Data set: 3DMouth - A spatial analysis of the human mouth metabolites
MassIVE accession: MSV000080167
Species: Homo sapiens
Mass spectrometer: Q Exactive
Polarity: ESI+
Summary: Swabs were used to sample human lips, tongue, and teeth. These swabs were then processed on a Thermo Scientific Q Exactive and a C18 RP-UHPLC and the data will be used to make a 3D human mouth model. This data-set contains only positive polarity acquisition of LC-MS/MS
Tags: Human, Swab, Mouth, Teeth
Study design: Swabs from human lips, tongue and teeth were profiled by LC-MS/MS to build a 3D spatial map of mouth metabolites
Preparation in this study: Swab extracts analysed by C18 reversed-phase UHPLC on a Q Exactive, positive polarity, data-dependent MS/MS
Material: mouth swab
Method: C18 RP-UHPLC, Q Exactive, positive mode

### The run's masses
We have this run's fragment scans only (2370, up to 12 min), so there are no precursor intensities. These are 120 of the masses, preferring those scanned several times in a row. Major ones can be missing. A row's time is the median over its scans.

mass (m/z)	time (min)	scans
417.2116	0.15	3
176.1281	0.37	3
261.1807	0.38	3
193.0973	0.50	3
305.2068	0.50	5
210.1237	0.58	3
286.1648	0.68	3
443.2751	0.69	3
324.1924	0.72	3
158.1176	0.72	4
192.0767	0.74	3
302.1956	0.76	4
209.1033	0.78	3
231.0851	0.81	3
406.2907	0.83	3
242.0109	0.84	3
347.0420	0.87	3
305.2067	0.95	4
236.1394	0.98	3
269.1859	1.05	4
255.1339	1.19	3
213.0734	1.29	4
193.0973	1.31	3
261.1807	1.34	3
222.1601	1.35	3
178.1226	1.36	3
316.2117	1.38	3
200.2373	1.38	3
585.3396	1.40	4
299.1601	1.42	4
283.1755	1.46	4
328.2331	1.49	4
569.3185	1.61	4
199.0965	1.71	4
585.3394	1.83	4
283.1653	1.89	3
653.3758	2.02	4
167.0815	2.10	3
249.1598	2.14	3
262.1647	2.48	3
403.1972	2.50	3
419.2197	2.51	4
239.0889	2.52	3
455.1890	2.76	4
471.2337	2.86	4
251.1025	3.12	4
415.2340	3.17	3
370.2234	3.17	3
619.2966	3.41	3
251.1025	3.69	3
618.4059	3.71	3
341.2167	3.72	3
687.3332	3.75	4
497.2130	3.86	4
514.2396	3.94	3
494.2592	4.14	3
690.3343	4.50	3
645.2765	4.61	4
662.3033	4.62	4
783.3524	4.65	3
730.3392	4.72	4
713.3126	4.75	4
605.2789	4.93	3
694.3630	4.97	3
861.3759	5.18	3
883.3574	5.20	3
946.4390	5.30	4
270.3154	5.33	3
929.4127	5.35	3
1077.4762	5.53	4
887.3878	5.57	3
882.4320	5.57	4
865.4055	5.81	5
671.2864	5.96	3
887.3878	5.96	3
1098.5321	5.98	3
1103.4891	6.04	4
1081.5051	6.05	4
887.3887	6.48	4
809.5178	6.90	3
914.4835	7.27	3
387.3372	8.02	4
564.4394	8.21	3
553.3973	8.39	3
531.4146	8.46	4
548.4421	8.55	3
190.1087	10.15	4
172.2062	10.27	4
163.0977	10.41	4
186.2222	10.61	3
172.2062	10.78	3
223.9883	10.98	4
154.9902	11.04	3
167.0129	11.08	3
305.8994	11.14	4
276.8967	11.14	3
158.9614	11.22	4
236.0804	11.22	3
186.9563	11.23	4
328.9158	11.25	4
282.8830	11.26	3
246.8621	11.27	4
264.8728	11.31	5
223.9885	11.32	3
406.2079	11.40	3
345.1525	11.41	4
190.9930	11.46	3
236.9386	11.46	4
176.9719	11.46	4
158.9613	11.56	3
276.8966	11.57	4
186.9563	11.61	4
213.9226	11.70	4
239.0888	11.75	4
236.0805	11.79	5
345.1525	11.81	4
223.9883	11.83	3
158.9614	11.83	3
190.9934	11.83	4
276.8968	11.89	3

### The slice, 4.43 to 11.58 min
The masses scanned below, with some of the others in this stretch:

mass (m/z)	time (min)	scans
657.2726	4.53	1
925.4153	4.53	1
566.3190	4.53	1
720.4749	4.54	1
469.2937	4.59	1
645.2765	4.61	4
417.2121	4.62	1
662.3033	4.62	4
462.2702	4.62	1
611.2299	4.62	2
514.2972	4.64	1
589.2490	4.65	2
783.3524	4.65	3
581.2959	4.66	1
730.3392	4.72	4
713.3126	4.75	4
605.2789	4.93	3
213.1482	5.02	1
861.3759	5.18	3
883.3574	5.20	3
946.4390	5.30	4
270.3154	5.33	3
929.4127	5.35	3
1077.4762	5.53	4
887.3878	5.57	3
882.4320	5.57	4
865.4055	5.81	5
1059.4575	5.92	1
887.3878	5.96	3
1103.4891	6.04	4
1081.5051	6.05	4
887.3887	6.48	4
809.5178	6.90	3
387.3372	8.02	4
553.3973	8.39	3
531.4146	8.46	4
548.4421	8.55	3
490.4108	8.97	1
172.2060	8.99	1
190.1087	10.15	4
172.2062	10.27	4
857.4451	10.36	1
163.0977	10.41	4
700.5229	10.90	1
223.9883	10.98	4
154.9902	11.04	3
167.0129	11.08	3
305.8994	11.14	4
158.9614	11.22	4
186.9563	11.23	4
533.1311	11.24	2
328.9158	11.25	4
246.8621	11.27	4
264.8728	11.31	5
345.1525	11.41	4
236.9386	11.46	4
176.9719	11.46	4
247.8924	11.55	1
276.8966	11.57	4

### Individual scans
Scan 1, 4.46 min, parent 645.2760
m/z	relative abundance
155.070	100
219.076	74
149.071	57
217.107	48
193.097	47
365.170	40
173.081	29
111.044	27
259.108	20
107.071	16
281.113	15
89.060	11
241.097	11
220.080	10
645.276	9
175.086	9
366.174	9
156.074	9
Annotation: Low-mass fragments fit 107.071 C4H11O3+, 89.060 C4H9O2+. No confident formula. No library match.

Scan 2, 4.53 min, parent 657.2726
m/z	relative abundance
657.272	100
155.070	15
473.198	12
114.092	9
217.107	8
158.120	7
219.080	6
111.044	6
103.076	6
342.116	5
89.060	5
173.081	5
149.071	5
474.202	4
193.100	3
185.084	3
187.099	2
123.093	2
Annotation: C29H46NaO15+; most likely C29H46O15 as [M+Na]+. No structure assigned. Another ion of the same compound would help confirm this. Confidence 0.88.
Peak formulas, by exact mass:
89.060 C4H9O2+
103.076 C5H11O2+
111.044 C6H7O2+
657.272 precursor

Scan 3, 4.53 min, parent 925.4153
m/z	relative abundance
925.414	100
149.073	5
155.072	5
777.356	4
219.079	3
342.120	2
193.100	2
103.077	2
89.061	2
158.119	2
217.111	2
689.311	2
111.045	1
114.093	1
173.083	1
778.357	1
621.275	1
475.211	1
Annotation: Low-mass fragments fit 89.061 C4H9O2+. Often a marker: 89.061 (polyethylene glycol unit); isomers are possible. No confident formula. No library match.

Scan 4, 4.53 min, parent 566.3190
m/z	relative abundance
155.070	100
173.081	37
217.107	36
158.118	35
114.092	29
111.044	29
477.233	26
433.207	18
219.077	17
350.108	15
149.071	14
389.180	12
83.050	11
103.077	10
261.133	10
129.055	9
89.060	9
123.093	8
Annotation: Low-mass fragments fit 123.093 C7H11N2+, 89.060 C4H9O2+. No confident formula. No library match.

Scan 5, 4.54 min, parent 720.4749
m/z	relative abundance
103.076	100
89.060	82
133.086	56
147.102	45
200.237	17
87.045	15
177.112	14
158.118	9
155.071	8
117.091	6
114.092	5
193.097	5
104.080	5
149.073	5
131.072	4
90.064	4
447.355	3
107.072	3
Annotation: C33H70NO15+; most likely C33H66O15 as [M+NH4]+. No structure assigned. Confidence 0.86.
Peak formulas, by exact mass:
87.045 C4H7O2+
89.060 C4H9O2+
103.076 C5H11O2+
117.091 C6H13O2+
133.086 C6H13O3+
147.102 C7H15O3+
158.118 C8H16NO2+
177.112 C8H17O4+
200.237 C13H30N+

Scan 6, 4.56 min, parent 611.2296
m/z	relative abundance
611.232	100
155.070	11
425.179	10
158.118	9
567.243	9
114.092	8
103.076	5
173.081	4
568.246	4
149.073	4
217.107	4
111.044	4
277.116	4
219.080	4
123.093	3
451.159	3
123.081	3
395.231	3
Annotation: Mass differences fit CO2 to 567.243. Low-mass fragments fit 123.093 C7H11N2+. Tentative formulas, best first: C24H39N2O16+ 0.17. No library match.

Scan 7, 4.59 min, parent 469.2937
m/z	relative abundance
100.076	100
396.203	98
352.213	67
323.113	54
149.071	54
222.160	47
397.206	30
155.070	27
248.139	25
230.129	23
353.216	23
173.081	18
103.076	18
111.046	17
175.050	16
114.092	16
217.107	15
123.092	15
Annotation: C25H37N6O3+; most likely C25H36N6O3 as [M+H]+. No structure assigned. Confidence 0.81.
Peak formulas, by exact mass:
100.076 C5H10NO+
103.076 C5H11O2+
111.046 C6H7O2+
114.092 C6H12NO+
123.092 C7H11N2+
149.071 C8H9N2O+
175.050 C9H7N2O2+
222.160 C12H20N3O+
230.129 C13H16N3O+
248.139 C13H18N3O2+
352.213 C20H26N5O+
396.203 C21H26N5O3+

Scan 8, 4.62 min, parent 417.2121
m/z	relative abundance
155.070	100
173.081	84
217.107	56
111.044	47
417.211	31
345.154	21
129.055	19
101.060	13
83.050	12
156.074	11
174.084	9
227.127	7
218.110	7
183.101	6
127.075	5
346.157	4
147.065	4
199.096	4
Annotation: C20H33O9+; most likely C20H32O9 as [M+H]+. No structure assigned. Confidence 0.73.
Structure candidates for C20H32O9 [M+H]+, most likely first:
O=C1CCCCC(=O)OCCOCCOC(=O)CCCCC(=O)OCCCCO1 (in silico): 0.12
CC1CCOC(=O)CCCCC(=O)OCCOCCOC(=O)CCCCC(=O)O1 (in silico): 0.03
something else: 0.85
Peak formulas, by exact mass:
83.050 C5H7O+
101.060 C5H9O2+
111.044 C6H7O2+
127.075 C7H11O2+
129.055 C6H9O3+
183.101 C10H15O3+
217.107 C10H17O5+
227.127 C12H19O4+
345.154 C16H25O8+
417.211 precursor

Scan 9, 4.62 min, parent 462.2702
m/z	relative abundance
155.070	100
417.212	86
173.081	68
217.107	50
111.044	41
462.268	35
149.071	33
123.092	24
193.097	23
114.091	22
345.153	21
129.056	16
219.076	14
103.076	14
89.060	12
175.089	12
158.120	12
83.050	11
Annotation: Ion formula probably C22H40NO9+. The call may need more than this one scan. Confidence 0.68.
Peak formulas, by exact mass:
83.050 C5H7O+
89.060 C4H9O2+
103.076 C5H11O2+
111.044 C6H7O2+
129.056 C6H9O3+
158.120 C8H16NO2+
217.107 C10H17O5+
345.153 C16H25O8+
417.212 C20H33O9+
462.268 precursor

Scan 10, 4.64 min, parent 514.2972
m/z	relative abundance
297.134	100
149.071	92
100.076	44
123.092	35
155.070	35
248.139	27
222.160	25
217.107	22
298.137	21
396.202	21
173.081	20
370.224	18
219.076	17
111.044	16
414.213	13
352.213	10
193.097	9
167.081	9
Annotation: No confident formula. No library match.

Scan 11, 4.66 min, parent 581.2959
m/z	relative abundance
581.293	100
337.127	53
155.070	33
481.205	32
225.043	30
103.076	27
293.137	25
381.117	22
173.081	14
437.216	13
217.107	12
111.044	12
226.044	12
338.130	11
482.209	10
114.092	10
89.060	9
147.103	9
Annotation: Low-mass fragments fit 89.060 C4H9O2+. Often a marker: 89.060 (polyethylene glycol unit); isomers are possible. No confident formula. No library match.

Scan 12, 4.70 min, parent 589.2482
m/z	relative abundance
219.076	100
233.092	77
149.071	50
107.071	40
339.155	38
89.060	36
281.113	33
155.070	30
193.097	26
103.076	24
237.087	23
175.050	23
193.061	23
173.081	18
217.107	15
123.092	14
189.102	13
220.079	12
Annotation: Low-mass fragments fit 107.071 C4H11O3+, 89.060 C4H9O2+. Often a marker: 89.060 (polyethylene glycol unit); isomers are possible. No confident formula. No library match.

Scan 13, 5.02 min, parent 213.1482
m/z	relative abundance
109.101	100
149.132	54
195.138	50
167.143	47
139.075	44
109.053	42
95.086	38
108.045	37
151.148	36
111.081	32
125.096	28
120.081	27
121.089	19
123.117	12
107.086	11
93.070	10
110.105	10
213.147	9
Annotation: Mass differences fit H2O to 195.138, CH2O2 to 167.143, CH2O2 + H2O to 149.132. Tentative formulas, best first: C12H21O3+ 0.87. Assuming C12H21O3+: assigned ions: 195.138 C12H19O2+, 167.143 C11H19O+, 151.148 C11H19+, 149.132 C11H17+, 139.075 C8H11O2+, 125.096 C8H13O+, 123.117 C9H15+, 111.081 C7H11O+, 109.101 C8H13+, 107.086 C8H11+, 95.086 C7H11+, 93.070 C7H9+. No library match. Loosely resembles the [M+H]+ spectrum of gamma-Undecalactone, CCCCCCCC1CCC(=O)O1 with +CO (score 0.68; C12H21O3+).

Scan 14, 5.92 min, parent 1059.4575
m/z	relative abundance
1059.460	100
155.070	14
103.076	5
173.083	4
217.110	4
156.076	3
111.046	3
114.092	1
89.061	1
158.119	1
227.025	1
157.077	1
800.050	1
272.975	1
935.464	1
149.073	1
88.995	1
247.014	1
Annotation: C48H76NaO24+; most likely C48H76O24 as [M+Na]+. No structure assigned. Another ion of the same compound would help confirm this. Confidence 0.71.
Peak formulas, by exact mass:
89.061 C4H9O2+
103.076 C5H11O2+
111.046 C6H7O2+
935.464 C46H72NaO18+
1059.460 precursor

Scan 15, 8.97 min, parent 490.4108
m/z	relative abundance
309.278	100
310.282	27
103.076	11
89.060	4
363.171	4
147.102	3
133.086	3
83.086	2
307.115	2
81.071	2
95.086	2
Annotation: Ion formula probably C27H56NO6+. Much of the strong signal is not assigned to this ion.

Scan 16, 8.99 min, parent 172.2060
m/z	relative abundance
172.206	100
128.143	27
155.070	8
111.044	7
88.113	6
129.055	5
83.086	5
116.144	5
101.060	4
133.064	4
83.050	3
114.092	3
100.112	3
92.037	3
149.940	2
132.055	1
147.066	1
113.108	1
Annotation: C11H26N+; most likely C11H25N as [M+H]+. No structure assigned. Confidence 0.82.
Peak formulas, by exact mass:
83.086 C6H11+
88.113 C5H14N+
100.112 C6H14N+
116.144 C7H18N+
128.143 C8H18N+
172.206 precursor

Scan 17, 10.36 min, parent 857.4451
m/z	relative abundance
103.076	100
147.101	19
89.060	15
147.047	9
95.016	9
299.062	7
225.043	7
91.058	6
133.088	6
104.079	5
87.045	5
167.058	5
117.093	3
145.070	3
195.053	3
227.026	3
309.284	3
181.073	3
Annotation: Low-mass fragments fit 89.060 C4H9O2+, 87.045 C4H7O2+. No confident formula. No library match.

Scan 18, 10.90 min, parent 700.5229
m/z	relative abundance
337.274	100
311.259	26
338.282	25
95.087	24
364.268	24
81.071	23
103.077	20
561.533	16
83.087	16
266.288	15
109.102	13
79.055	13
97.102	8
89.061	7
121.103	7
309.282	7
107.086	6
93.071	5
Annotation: Ion formula probably C39H75NO7P+. Confidence 0.74.
Peak formulas, by exact mass:
79.055 C6H7+
81.071 C6H9+
83.087 C6H11+
93.071 C7H9+
95.087 C7H11+
97.102 C7H13+
103.077 C5H11O2+
107.086 C8H11+
109.102 C8H13+
121.103 C9H13+
309.282 C20H37O2+
311.259 C19H35O3+
337.274 C21H37O3+

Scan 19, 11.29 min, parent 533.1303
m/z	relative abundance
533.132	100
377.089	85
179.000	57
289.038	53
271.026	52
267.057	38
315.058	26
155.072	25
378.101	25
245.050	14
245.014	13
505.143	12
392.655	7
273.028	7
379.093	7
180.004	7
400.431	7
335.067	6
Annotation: Tentative formulas, best first: C22H29O13S+ 0.14. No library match.

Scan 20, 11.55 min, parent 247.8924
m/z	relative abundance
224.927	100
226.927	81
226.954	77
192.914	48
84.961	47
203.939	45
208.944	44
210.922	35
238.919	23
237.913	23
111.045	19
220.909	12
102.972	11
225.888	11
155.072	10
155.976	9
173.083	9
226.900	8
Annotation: Likely inorganic or metal-containing ion. Confidence 0.80.

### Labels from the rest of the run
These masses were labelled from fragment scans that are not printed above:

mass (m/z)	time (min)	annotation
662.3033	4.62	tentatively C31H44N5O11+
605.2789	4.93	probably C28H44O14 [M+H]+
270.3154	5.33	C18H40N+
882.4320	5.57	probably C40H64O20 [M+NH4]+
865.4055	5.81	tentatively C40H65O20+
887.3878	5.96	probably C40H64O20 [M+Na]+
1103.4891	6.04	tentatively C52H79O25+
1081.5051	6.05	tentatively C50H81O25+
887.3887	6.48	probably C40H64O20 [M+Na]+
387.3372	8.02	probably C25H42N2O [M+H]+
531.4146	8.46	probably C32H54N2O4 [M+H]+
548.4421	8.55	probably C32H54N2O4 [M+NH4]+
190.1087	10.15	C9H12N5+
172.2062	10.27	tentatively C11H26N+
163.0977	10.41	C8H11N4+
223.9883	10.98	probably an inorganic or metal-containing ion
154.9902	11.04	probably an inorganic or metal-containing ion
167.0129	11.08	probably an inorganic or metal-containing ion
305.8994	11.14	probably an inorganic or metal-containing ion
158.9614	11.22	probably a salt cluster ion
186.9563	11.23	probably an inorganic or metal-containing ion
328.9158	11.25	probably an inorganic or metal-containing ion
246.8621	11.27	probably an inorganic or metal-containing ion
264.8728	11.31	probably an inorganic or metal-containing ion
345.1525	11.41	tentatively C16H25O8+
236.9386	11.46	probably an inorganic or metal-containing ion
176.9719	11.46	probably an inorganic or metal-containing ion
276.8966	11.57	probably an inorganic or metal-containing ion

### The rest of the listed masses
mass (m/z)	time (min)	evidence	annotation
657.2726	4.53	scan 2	probably C29H46O15 [M+Na]+
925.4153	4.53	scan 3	no label
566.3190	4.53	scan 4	no label
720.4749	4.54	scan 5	probably C33H66O15 [M+NH4]+
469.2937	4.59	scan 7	probably C25H36N6O3 [M+H]+
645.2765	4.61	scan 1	no label
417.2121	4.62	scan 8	probably C20H32O9 [M+H]+
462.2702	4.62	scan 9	tentatively C22H40NO9+
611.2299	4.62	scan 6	no label
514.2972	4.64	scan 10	no label
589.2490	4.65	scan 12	no label
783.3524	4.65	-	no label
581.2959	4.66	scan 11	no label
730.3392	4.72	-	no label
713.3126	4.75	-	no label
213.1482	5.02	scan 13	no label
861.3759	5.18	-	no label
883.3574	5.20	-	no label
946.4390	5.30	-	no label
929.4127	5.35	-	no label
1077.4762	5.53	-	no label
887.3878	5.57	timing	probably [M+Na]+ of the molecule that gives 882.4320 (C40H64O20)
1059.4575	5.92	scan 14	probably C48H76O24 [M+Na]+
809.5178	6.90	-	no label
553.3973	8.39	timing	probably [M+Na]+ of the molecule that gives 531.4146 (C32H54N2O4)
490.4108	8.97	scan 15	tentatively C27H56NO6+ (the spectrum may be mixed)
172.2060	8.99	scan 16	probably C11H25N [M+H]+
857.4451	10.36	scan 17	no label
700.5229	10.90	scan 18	tentatively C39H75NO7P+
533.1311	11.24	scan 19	no label
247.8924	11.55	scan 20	probably an inorganic or metal-containing ion

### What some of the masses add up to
- At 5.57 min, 2 masses probably come from one molecule, C40H64O20: 882.4320 [M+NH4]+ and 887.3878 [M+Na]+.
- At 8.46 min, 2 masses probably come from one molecule, C32H54N2O4: 531.4146 [M+H]+ and 553.3973 [M+Na]+.